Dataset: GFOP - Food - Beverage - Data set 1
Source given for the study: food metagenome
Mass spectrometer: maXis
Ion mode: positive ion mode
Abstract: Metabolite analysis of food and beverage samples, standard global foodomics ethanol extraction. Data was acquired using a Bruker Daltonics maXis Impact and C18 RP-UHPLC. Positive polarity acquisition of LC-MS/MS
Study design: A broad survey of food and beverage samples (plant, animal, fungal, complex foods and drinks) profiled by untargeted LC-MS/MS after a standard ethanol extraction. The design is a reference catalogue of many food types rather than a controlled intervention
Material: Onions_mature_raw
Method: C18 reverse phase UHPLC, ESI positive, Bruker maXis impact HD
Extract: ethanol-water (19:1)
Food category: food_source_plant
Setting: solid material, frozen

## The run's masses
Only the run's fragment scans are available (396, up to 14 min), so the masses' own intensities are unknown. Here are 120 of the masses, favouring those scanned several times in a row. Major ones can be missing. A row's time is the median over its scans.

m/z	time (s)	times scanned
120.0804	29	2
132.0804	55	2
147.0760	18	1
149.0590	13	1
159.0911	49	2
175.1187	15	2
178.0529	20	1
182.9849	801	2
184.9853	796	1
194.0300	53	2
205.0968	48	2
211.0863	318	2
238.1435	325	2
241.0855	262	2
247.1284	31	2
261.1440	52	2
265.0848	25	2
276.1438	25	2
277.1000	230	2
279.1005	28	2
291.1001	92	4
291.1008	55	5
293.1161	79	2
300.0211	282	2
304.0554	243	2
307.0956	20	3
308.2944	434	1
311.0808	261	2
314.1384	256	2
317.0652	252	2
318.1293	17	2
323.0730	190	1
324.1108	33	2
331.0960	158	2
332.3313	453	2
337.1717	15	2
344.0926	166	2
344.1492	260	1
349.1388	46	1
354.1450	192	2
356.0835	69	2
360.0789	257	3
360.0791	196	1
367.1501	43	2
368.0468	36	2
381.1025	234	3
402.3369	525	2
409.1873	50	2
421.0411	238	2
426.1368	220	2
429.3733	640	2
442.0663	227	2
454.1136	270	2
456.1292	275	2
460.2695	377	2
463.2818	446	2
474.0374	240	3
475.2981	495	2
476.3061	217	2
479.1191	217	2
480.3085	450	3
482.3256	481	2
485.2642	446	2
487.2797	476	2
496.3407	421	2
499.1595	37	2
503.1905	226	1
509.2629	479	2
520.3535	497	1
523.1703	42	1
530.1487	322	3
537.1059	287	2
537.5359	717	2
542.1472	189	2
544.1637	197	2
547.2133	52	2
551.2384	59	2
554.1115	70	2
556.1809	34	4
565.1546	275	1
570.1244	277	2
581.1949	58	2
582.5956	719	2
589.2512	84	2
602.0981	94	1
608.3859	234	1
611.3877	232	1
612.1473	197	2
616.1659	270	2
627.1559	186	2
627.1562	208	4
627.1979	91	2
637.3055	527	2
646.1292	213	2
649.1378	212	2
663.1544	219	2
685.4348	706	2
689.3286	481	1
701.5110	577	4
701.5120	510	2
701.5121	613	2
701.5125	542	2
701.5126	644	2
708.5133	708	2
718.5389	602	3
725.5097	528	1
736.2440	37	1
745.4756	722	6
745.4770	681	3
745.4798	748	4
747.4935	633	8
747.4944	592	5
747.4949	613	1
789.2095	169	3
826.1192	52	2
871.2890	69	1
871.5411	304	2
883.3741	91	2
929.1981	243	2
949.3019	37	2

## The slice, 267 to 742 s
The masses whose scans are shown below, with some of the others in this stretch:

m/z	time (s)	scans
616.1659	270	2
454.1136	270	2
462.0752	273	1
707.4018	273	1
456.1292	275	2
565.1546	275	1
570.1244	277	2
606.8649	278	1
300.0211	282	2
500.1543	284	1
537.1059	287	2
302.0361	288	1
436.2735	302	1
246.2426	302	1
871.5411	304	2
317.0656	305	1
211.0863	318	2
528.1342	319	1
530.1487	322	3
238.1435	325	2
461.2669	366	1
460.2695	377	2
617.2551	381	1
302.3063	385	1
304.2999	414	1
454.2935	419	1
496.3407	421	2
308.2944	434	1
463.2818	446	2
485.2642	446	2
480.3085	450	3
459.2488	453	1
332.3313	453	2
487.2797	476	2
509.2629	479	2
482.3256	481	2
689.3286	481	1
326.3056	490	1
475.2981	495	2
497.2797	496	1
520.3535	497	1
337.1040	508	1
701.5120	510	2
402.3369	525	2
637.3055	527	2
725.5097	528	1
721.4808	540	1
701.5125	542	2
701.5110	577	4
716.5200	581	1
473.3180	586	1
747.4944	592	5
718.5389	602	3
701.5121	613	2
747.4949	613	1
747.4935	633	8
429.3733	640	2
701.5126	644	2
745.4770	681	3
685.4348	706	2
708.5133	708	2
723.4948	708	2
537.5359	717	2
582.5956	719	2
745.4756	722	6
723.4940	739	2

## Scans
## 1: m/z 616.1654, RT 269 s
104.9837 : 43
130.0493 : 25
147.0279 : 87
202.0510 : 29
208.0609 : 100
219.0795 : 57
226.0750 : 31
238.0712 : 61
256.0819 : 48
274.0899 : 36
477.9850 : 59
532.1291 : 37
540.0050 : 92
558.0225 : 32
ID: Low-mass fragments fit 130.0493 C5H8NO3+.

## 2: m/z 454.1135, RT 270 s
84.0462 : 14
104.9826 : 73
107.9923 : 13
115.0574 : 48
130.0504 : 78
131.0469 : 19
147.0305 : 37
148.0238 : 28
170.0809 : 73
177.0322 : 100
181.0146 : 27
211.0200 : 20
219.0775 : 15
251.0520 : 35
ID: Candidate ion formulas, none certain: C18H25NNaO9S+, score 0.12. Low-mass fragments fit 130.0504 C5H8NO3+.

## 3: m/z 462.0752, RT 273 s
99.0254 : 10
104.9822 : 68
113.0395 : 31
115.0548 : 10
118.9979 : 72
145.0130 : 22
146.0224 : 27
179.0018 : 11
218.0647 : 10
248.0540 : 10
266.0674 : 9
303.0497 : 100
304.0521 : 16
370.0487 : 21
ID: Low-mass fragments fit 115.0548 C9H7+.

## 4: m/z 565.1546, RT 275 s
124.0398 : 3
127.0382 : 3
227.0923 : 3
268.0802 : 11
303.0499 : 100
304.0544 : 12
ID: Best ion formula, uncertain: C26H29O14+. Estimated probability 0.82. Likely class: Flavonoids.

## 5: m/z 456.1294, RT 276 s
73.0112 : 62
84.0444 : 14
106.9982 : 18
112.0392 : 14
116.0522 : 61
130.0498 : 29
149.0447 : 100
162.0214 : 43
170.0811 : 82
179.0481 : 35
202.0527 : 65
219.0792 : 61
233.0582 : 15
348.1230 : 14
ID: Fragment formulas: 202.0527 C8H12NO3S+, 170.0811 C8H12NO3+, 116.0522 C5H10NS+, 73.0112 C3H5S+. Best ion formula, uncertain: C16H30N3O6S3+. Estimated probability 0.69. Likely class: Carboxylic acids and derivatives.

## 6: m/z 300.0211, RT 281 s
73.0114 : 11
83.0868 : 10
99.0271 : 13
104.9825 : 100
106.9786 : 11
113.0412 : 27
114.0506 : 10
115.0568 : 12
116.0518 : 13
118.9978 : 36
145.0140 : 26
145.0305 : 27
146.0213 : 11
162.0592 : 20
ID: Unknown.

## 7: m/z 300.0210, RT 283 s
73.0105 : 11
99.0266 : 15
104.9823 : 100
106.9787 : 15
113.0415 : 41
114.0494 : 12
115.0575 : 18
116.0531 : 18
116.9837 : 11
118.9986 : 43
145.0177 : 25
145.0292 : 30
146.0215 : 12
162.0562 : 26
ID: No annotation.

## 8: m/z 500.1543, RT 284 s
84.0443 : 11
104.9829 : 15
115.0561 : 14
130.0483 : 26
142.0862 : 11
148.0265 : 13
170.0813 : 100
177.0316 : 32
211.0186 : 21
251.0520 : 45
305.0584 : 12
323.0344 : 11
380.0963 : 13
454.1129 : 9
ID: Low-mass fragments fit 170.0813 C8H12NO3+, 84.0443 C4H6NO+.

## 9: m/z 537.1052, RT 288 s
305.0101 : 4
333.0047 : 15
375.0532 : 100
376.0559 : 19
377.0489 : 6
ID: Candidate ion formulas, none certain: C24H25O12S+, score 0.60. Top candidate: [M+H]+ of C24H24O12S. Under C24H25O12S+: peaks explained: 333.0047 C15H9O7S+, 305.0101 C14H9O6S+. Precursor loses C6H10O5 to 375.0532.

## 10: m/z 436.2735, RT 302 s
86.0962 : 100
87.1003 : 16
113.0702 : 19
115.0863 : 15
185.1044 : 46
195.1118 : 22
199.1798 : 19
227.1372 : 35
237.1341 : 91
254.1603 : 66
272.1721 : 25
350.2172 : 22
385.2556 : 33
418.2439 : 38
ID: Low-mass fragments fit 115.0863 C5H11N2O+, 113.0702 C5H9N2O+, 86.0962 C5H12N+.

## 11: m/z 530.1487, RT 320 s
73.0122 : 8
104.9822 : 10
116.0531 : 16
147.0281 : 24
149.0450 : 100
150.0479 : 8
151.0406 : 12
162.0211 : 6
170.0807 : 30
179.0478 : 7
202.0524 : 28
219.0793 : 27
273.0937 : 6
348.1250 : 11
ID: Reads as siloxane background ion. Estimated probability 0.95.

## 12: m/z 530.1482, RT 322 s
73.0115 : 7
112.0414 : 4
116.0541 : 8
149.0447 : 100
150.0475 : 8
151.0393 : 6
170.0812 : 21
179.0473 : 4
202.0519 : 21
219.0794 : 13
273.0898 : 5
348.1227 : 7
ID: Reads as siloxane background ion. Estimated probability 0.95.

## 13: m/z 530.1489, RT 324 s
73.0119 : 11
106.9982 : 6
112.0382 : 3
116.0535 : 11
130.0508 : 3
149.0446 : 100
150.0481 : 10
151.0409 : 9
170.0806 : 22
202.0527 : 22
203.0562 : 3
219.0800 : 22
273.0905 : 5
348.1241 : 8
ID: Reads as siloxane background ion. Estimated probability 0.95.

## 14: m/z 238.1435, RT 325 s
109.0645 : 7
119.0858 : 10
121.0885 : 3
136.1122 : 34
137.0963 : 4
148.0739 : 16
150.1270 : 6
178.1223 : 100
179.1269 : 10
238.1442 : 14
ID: Ion C13H20NO3+, likely [M+H]+ of C13H19NO3; structure open. Estimated probability 0.85.

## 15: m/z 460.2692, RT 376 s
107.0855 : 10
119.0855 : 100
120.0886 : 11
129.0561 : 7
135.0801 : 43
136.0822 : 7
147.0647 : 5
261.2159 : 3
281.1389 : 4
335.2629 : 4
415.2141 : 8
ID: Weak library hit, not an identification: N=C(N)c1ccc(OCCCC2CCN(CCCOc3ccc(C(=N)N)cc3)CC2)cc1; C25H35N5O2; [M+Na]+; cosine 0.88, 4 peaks. Low-mass fragments fit 119.0855 C9H11+, 107.0855 C8H11+.

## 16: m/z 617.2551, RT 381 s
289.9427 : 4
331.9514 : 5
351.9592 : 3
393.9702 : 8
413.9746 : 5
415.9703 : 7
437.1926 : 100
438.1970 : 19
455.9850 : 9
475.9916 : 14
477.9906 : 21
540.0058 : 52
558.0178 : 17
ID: Best ion formula, uncertain: C30H42NaO12+. A better scan would help confirm this.

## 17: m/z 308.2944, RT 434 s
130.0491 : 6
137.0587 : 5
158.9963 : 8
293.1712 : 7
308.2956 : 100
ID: Best ion formula, uncertain: C20H38NO+.

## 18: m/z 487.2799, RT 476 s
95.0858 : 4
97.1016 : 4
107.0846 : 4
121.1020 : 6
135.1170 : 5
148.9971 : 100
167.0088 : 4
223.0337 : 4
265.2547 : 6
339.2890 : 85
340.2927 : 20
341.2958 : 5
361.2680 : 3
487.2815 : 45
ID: Assigned ions: 339.2890 C21H39O3+, 148.9971 C2H7NaO4P+. Ion C23H45NaO7P+, likely [M+Na]+ of C23H45O7P; structure open. Estimated probability 0.94. Likely class: Glycerophospholipids.
Candidates for C23H45O7P [M+Na]+, with the chance of each: CCCCCCCCC=CCCCCCCCC(=O)OCC(O)COP(=O)(O)OCC: 0.45; CCCCCCCCC=CCCCCCCCC(=O)OCC(O)COP(=O)(OC)OC: 0.25; none of these: 0.30

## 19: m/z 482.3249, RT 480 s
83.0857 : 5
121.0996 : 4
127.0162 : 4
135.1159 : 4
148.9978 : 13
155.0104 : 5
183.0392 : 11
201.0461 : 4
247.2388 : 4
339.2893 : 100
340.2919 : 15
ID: Elutes with scan 18, and together they fit one molecule, C23H45O7P, as [M+Na]+ there and [M+NH4]+ here. Tentatively CCCCCCCCC=CCCCCCCCC(=O)OCC(O)COP(=O)(O)OCC or a related isomer (C23H45O7P, [M+NH4]+). Estimated probability 0.51. Likely class: Glycerophospholipids. This ion alone may not settle the call.

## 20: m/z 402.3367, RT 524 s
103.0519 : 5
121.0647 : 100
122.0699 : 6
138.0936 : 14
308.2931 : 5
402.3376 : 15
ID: Fragments: 308.2931 C20H38NO+, 121.0647 C8H9O+. Composition C26H44NO2+; not identified further. Estimated probability 1.00.

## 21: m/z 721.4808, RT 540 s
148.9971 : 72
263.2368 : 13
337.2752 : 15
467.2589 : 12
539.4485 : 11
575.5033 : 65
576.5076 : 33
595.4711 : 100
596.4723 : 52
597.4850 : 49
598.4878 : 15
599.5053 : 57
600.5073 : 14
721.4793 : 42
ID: Assigned ions: 597.4850 C37H66NaO4+, 337.2752 C21H37O3+, 148.9971 C2H7NaO4P+. CCC=CCC=CCC=CCCCCCCCC(=O)OC(COC(=O)CCCCCCCCCCCCCCC)COP(=O)(O)OCC or a close isomer (C39H71O8P, [M+Na]+). Estimated probability 0.90. Likely class: Glycerophospholipids.
Candidates for C39H71O8P [M+Na]+, with the chance of each: CCC=CCC=CCC=CCCCCCCCC(=O)OC(COC(=O)CCCCCCCCCCCCCCC)COP(=O)(O)OCC: 0.31; CCCC=CCC=CCCCCCCCC(=O)OC(COC(=O)CCCCCCCC=CCCCCCCCC)COP(=O)(O)OCC: 0.04; CCC=CCC=CCC=CCCCCCCCCCC(=O)OC(COC(=O)CCCCCCCCCCCCC)COP(=O)(O)OCC: 0.03; none of these: 0.62

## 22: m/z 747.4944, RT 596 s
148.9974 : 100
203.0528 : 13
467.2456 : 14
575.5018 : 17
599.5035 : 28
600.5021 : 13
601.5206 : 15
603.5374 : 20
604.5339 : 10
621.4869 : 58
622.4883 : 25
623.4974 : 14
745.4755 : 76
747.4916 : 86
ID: Peaks explained: 601.5206 C39H69O4+, 148.9974 C2H7NaO4P+. CCCCCC=CCC=CCCCCCCCC(=O)OCC(COP(=O)(O)OCC)OC(=O)CCCCCCCC=CCC=CCCCCC or a close isomer (C41H73O8P, [M+Na]+). Estimated probability 0.93. Likely class: Glycerophospholipids.
Candidates for C41H73O8P [M+Na]+, with the chance of each: CCCCCC=CCC=CCCCCCCCC(=O)OCC(COP(=O)(O)OCC)OC(=O)CCCCCCCC=CCC=CCCCCC: 0.20; CCCCCC=CCC=CCC=CCC=CCCCC(=O)OC(COC(=O)CCCCCCCCCCCCCCC)COP(=O)(O)OCC: 0.09; CCCCC=CCC=CCCCCCCCC(=O)OCC(COP(=O)(O)OCC)OC(=O)CCCCCCCC=CCC=CCCCCCC: 0.03; none of these: 0.68

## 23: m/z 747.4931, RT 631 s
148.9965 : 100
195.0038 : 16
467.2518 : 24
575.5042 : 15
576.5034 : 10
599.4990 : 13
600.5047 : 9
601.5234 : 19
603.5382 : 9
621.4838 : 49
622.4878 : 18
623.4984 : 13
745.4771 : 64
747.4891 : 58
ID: Assigned product ions: 623.4984 C39H68NaO4+, 575.5042 C37H67O4+, 148.9965 C2H7NaO4P+. Ion C41H73NaO8P+, likely [M+Na]+ of C41H73O8P; structure open. Estimated probability 0.91. Likely class: Glycerophospholipids.

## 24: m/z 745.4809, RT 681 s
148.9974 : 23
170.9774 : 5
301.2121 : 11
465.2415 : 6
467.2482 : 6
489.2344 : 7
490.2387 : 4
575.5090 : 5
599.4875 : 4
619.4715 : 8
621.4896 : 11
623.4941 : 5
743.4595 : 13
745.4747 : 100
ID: Ion C41H71NaO8P+, likely [M+Na]+ of C41H71O8P; structure open. A better scan would help confirm this. Estimated probability 0.81.

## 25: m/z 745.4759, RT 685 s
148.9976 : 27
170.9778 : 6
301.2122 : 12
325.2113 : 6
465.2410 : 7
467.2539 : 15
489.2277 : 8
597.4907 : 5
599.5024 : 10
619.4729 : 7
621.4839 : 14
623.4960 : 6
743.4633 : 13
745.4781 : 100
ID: Ion C41H71NaO8P+, likely [M+Na]+ of C41H71O8P; structure open. Estimated probability 0.88. Likely class: Glycerophospholipids. A better scan would help confirm this.

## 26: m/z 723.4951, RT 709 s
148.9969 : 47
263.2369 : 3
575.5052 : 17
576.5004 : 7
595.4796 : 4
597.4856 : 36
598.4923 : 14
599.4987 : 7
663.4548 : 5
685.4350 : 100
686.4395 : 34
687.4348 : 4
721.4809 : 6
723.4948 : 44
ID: Assigned ions: 575.5052 C37H67O4+, 148.9969 C2H7NaO4P+. Best ion formula, uncertain: C39H73NaO8P+.

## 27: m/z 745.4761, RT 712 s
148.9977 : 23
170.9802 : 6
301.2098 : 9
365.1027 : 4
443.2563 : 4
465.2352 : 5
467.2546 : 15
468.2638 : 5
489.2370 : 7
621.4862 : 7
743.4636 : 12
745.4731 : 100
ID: Ion C41H71NaO8P+, likely [M+Na]+ of C41H71O8P; structure open. Estimated probability 0.88. Likely class: Glycerophospholipids. A better scan would help confirm this.

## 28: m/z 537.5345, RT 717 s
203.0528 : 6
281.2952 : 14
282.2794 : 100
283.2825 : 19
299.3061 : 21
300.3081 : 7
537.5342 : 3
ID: Fragment formulas: 299.3061 C18H39N2O+, 282.2794 C18H36NO+, 281.2952 C18H37N2+. Tentatively N-[2-(hexadecanoylamino)ethyl]hexadecanamide, CCCCCCCCCCCCCCCC(=O)NCCNC(=O)CCCCCCCCCCCCCCC or a related isomer (C34H68N2O2, [M+H]+). Estimated probability 0.68. Likely class: Fatty Acyls.

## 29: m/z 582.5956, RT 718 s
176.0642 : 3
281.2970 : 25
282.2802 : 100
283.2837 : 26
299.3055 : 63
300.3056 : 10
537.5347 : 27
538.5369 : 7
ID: Peaks explained: 537.5347 C34H69N2O2+, 299.3055 C18H39N2O+, 282.2802 C18H36NO+. [M+NH4]+ of C36H72N2O2; probably N-[2-(hexadecanoylamino)ethyl]octadecanamide, CCCCCCCCCCCCCCCCCC(=O)NCCNC(=O)CCCCCCCCCCCCCCC or a near isomer. Estimated probability 0.71.

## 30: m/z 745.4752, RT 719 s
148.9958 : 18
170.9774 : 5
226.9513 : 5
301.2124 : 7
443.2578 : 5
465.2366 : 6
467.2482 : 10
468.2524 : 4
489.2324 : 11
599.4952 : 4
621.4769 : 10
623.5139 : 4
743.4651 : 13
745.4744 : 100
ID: Composition C41H71NaO8P+; not identified further. A better scan would help confirm this.

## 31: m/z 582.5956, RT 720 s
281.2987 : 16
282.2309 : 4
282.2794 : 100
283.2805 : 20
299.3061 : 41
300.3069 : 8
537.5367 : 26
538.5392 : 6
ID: Peaks explained: 537.5367 C34H69N2O2+, 299.3061 C18H39N2O+, 282.2794 C18H36NO+. [M+NH4]+ of C36H72N2O2; probably N-[2-(hexadecanoylamino)ethyl]octadecanamide, CCCCCCCCCCCCCCCCCC(=O)NCCNC(=O)CCCCCCCCCCCCCCC or a near isomer. Estimated probability 0.71.

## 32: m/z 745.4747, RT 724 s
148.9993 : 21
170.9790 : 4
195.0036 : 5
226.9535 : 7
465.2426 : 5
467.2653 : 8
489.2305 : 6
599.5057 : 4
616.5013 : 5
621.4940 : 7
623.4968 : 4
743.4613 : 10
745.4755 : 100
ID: Ion C41H71NaO8P+, likely [M+Na]+ of C41H71O8P; structure open. Estimated probability 0.86. Likely class: Glycerophospholipids. A better scan would help confirm this.

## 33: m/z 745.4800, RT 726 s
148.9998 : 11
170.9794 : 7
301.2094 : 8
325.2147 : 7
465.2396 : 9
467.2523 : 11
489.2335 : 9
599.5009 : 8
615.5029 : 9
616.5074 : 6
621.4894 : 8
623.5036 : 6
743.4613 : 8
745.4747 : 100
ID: Ion C41H71NaO8P+, likely [M+Na]+ of C41H71O8P; structure open. Estimated probability 0.81. Likely class: Glycerophospholipids. A better scan would help confirm this.

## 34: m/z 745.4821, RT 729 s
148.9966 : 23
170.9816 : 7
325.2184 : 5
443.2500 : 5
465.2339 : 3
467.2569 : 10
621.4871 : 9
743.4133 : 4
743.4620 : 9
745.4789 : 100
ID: Best ion formula, uncertain: C41H71NaO8P+. A better scan would help confirm this. Estimated probability 0.68.
Candidates for C41H71O8P [M+Na]+, with the chance of each: CCC=CCC=CCC=CCCCCCCCC(=O)OC(COC(=O)CCCCCCCC=CCC=CCCCCC)COP(=O)(O)OCC: 0.26; none of these: 0.74

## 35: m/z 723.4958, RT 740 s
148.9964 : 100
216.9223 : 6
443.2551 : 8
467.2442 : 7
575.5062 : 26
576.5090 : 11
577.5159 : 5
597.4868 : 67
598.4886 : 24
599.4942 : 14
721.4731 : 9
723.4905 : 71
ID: Tentatively CCCCCC=CCC=CCCCCCCCC(=O)OCC(COP(=O)(O)OCC)OC(=O)CCCCCCCCCCCCCCC or a related isomer (C39H73O8P, [M+Na]+). Estimated probability 0.53. Likely class: Glycerophospholipids.

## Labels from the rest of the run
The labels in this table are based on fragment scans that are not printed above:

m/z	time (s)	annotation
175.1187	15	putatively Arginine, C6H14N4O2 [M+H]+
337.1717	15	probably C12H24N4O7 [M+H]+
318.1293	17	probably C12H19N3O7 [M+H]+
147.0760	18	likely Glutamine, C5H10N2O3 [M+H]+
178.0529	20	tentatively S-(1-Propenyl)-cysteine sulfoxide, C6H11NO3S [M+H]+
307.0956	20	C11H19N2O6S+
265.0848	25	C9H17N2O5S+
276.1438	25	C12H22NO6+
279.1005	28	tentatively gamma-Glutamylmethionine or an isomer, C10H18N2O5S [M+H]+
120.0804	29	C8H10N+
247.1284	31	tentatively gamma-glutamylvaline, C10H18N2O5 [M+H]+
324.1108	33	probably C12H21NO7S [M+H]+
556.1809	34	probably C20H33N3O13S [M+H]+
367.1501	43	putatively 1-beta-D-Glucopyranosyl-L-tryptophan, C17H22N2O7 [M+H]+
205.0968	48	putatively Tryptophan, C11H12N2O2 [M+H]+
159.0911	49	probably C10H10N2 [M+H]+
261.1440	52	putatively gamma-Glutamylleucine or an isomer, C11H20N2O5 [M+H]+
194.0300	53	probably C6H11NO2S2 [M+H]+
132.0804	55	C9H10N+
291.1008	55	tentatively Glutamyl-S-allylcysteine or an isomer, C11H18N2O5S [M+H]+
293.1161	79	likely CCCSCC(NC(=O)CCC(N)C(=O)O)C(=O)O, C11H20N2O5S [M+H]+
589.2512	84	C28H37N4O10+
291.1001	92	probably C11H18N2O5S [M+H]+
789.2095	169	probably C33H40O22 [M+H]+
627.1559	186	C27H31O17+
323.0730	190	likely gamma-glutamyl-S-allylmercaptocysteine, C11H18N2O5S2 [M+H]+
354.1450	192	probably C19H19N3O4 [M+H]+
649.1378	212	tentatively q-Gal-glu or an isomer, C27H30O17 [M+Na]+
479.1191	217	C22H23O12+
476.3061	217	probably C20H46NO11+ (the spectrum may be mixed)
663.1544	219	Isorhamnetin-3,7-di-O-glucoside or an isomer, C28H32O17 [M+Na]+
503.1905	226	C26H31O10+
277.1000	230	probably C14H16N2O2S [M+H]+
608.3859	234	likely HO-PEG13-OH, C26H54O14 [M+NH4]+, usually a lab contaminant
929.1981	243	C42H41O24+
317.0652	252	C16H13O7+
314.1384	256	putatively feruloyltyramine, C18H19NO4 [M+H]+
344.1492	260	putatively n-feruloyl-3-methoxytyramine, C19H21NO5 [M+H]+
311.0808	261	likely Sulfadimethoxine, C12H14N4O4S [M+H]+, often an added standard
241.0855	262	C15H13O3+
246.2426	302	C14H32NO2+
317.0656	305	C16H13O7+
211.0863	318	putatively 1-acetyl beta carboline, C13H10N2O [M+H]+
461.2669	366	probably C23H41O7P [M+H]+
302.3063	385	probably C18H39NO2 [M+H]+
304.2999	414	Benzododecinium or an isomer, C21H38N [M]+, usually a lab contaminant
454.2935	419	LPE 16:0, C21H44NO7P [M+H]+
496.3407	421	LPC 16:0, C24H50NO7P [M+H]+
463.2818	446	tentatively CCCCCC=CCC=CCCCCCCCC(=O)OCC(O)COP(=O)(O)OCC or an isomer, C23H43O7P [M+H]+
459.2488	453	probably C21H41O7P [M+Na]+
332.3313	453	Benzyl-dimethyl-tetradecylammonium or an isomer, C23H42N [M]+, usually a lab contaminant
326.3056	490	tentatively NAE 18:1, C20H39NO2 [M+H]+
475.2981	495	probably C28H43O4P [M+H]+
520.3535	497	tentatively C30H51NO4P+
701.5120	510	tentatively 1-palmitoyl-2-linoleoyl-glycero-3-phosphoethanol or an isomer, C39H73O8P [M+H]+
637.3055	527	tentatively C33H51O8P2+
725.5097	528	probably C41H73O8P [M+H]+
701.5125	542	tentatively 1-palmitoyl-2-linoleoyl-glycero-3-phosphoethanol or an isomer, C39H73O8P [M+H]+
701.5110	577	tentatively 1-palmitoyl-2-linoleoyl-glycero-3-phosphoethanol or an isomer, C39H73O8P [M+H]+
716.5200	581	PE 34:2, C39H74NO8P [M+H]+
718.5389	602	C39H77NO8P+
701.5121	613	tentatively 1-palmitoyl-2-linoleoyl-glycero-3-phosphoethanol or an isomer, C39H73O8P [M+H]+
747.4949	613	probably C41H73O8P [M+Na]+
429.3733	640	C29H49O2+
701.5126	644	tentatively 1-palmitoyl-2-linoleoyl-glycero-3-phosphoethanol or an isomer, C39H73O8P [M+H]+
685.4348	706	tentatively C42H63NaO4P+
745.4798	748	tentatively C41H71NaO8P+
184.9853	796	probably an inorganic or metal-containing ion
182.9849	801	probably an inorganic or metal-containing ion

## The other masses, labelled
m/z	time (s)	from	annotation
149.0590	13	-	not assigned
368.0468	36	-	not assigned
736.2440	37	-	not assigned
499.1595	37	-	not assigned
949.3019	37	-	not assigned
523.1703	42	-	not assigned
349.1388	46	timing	probably [M+H-H2O]+ of the molecule that gives 367.1501 (putatively 1-beta-D-Glucopyranosyl-L-tryptophan)
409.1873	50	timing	probably [2M+H]+ of the molecule that gives 205.0968 (putatively Tryptophan)
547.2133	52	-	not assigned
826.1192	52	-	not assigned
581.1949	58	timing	probably [2M+H]+ of the molecule that gives 291.1008 (tentatively Glutamyl-S-allylcysteine or an isomer)
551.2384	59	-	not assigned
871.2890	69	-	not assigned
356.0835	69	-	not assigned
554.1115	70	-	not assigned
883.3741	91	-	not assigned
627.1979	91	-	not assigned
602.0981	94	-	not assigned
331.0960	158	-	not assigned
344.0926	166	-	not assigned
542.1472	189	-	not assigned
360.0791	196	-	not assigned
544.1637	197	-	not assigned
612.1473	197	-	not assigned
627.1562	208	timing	probably [M+H]+ of the molecule that gives 649.1378 (tentatively q-Gal-glu or an isomer)
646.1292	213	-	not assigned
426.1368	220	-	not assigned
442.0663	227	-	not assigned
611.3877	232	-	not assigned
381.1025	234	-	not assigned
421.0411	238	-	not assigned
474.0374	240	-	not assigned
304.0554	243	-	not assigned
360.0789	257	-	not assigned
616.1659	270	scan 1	not assigned
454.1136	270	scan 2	not assigned
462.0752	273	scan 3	not assigned
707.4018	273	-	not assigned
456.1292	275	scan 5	tentatively C16H30N3O6S3+
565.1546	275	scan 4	tentatively C26H29O14+
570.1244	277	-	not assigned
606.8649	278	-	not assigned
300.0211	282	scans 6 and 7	not assigned
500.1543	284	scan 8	not assigned
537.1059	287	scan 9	not assigned
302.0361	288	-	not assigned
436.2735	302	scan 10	not assigned
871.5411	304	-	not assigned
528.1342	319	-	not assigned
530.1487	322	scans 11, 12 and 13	probably a siloxane background ion
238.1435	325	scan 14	probably C13H19NO3 [M+H]+
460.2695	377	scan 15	not assigned
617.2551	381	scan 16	tentatively C30H42NaO12+
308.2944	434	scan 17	tentatively C20H38NO+
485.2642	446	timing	probably [M+Na]+ of the molecule that gives 463.2818 (tentatively CCCCCC=CCC=CCCCCCCCC(=O)OCC(O)COP(=O)(O)OCC or an isomer)
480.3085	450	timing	probably [M+NH4]+ of the molecule that gives 463.2818 (tentatively CCCCCC=CCC=CCCCCCCCC(=O)OCC(O)COP(=O)(O)OCC or an isomer)
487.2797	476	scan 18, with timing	probably [M+Na]+ of the molecule that gives 482.3256 (tentatively CCCCCCCCC=CCCCCCCCC(=O)OCC(O)COP(=O)(O)OCC or an isomer)
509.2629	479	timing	probably [M+2Na-H]+ of the molecule that gives 482.3256 (tentatively CCCCCCCCC=CCCCCCCCC(=O)OCC(O)COP(=O)(O)OCC or an isomer)
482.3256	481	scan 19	tentatively CCCCCCCCC=CCCCCCCCC(=O)OCC(O)COP(=O)(O)OCC or an isomer, C23H45O7P [M+NH4]+
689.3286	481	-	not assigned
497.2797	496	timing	probably [M+Na]+ of the molecule that gives 475.2981 (C28H43O4P)
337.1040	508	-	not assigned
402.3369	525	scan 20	C26H44NO2+
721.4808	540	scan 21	CCC=CCC=CCC=CCCCCCCCC(=O)OC(COC(=O)CCCCCCCCCCCCCCC)COP(=O)(O)OCC or an isomer, C39H71O8P [M+Na]+
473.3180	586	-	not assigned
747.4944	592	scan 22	CCCCCC=CCC=CCCCCCCCC(=O)OCC(COP(=O)(O)OCC)OC(=O)CCCCCCCC=CCC=CCCCCC or an isomer, C41H73O8P [M+Na]+
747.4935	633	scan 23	probably C41H73O8P [M+Na]+
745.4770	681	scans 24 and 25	probably C41H71O8P [M+Na]+
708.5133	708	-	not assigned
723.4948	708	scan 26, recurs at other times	tentatively C39H73NaO8P+ (perhaps background, or a peak's tail)
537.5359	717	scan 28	tentatively N-[2-(hexadecanoylamino)ethyl]hexadecanamide or an isomer, C34H68N2O2 [M+H]+, usually a lab contaminant
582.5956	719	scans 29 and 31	likely N-[2-(hexadecanoylamino)ethyl]octadecanamide or an isomer, C36H72N2O2 [M+NH4]+, usually a lab contaminant
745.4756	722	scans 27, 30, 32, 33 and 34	probably C41H71O8P [M+Na]+
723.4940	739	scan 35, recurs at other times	tentatively CCCCCC=CCC=CCCCCCCCC(=O)OCC(COP(=O)(O)OCC)OC(=O)CCCCCCCCCCCCCCC or an isomer, C39H73O8P [M+Na]+ (perhaps background, or a peak's tail)

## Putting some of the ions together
- At 43 s, 2 masses probably come from one molecule, putatively 1-beta-D-Glucopyranosyl-L-tryptophan (C17H22N2O7): 367.1501 [M+H]+ and 349.1388 [M+H-H2O]+.
- At 48 s, 2 masses probably come from one molecule, putatively Tryptophan (C11H12N2O2): 205.0968 [M+H]+ and 409.1873 [2M+H]+.
- At 55 s, 2 masses probably come from one molecule, tentatively Glutamyl-S-allylcysteine or an isomer (C11H18N2O5S): 291.1008 [M+H]+ and 581.1949 [2M+H]+.
- At 212 s, 2 masses probably come from one molecule, tentatively q-Gal-glu or an isomer (C27H30O17): 649.1378 [M+Na]+ and 627.1562 [M+H]+.
- At 446 s, 3 masses probably come from one molecule, tentatively CCCCCC=CCC=CCCCCCCCC(=O)OCC(O)COP(=O)(O)OCC or an isomer (C23H43O7P): 463.2818 [M+H]+, 485.2642 [M+Na]+ and 480.3085 [M+NH4]+.
- At 481 s, 3 masses probably come from one molecule, tentatively CCCCCCCCC=CCCCCCCCC(=O)OCC(O)COP(=O)(O)OCC or an isomer (C23H45O7P): 482.3256 [M+NH4]+, 487.2797 [M+Na]+ and 509.2629 [M+2Na-H]+.
- At 495 s, 2 masses probably come from one molecule, C28H43O4P: 475.2981 [M+H]+ and 497.2797 [M+Na]+.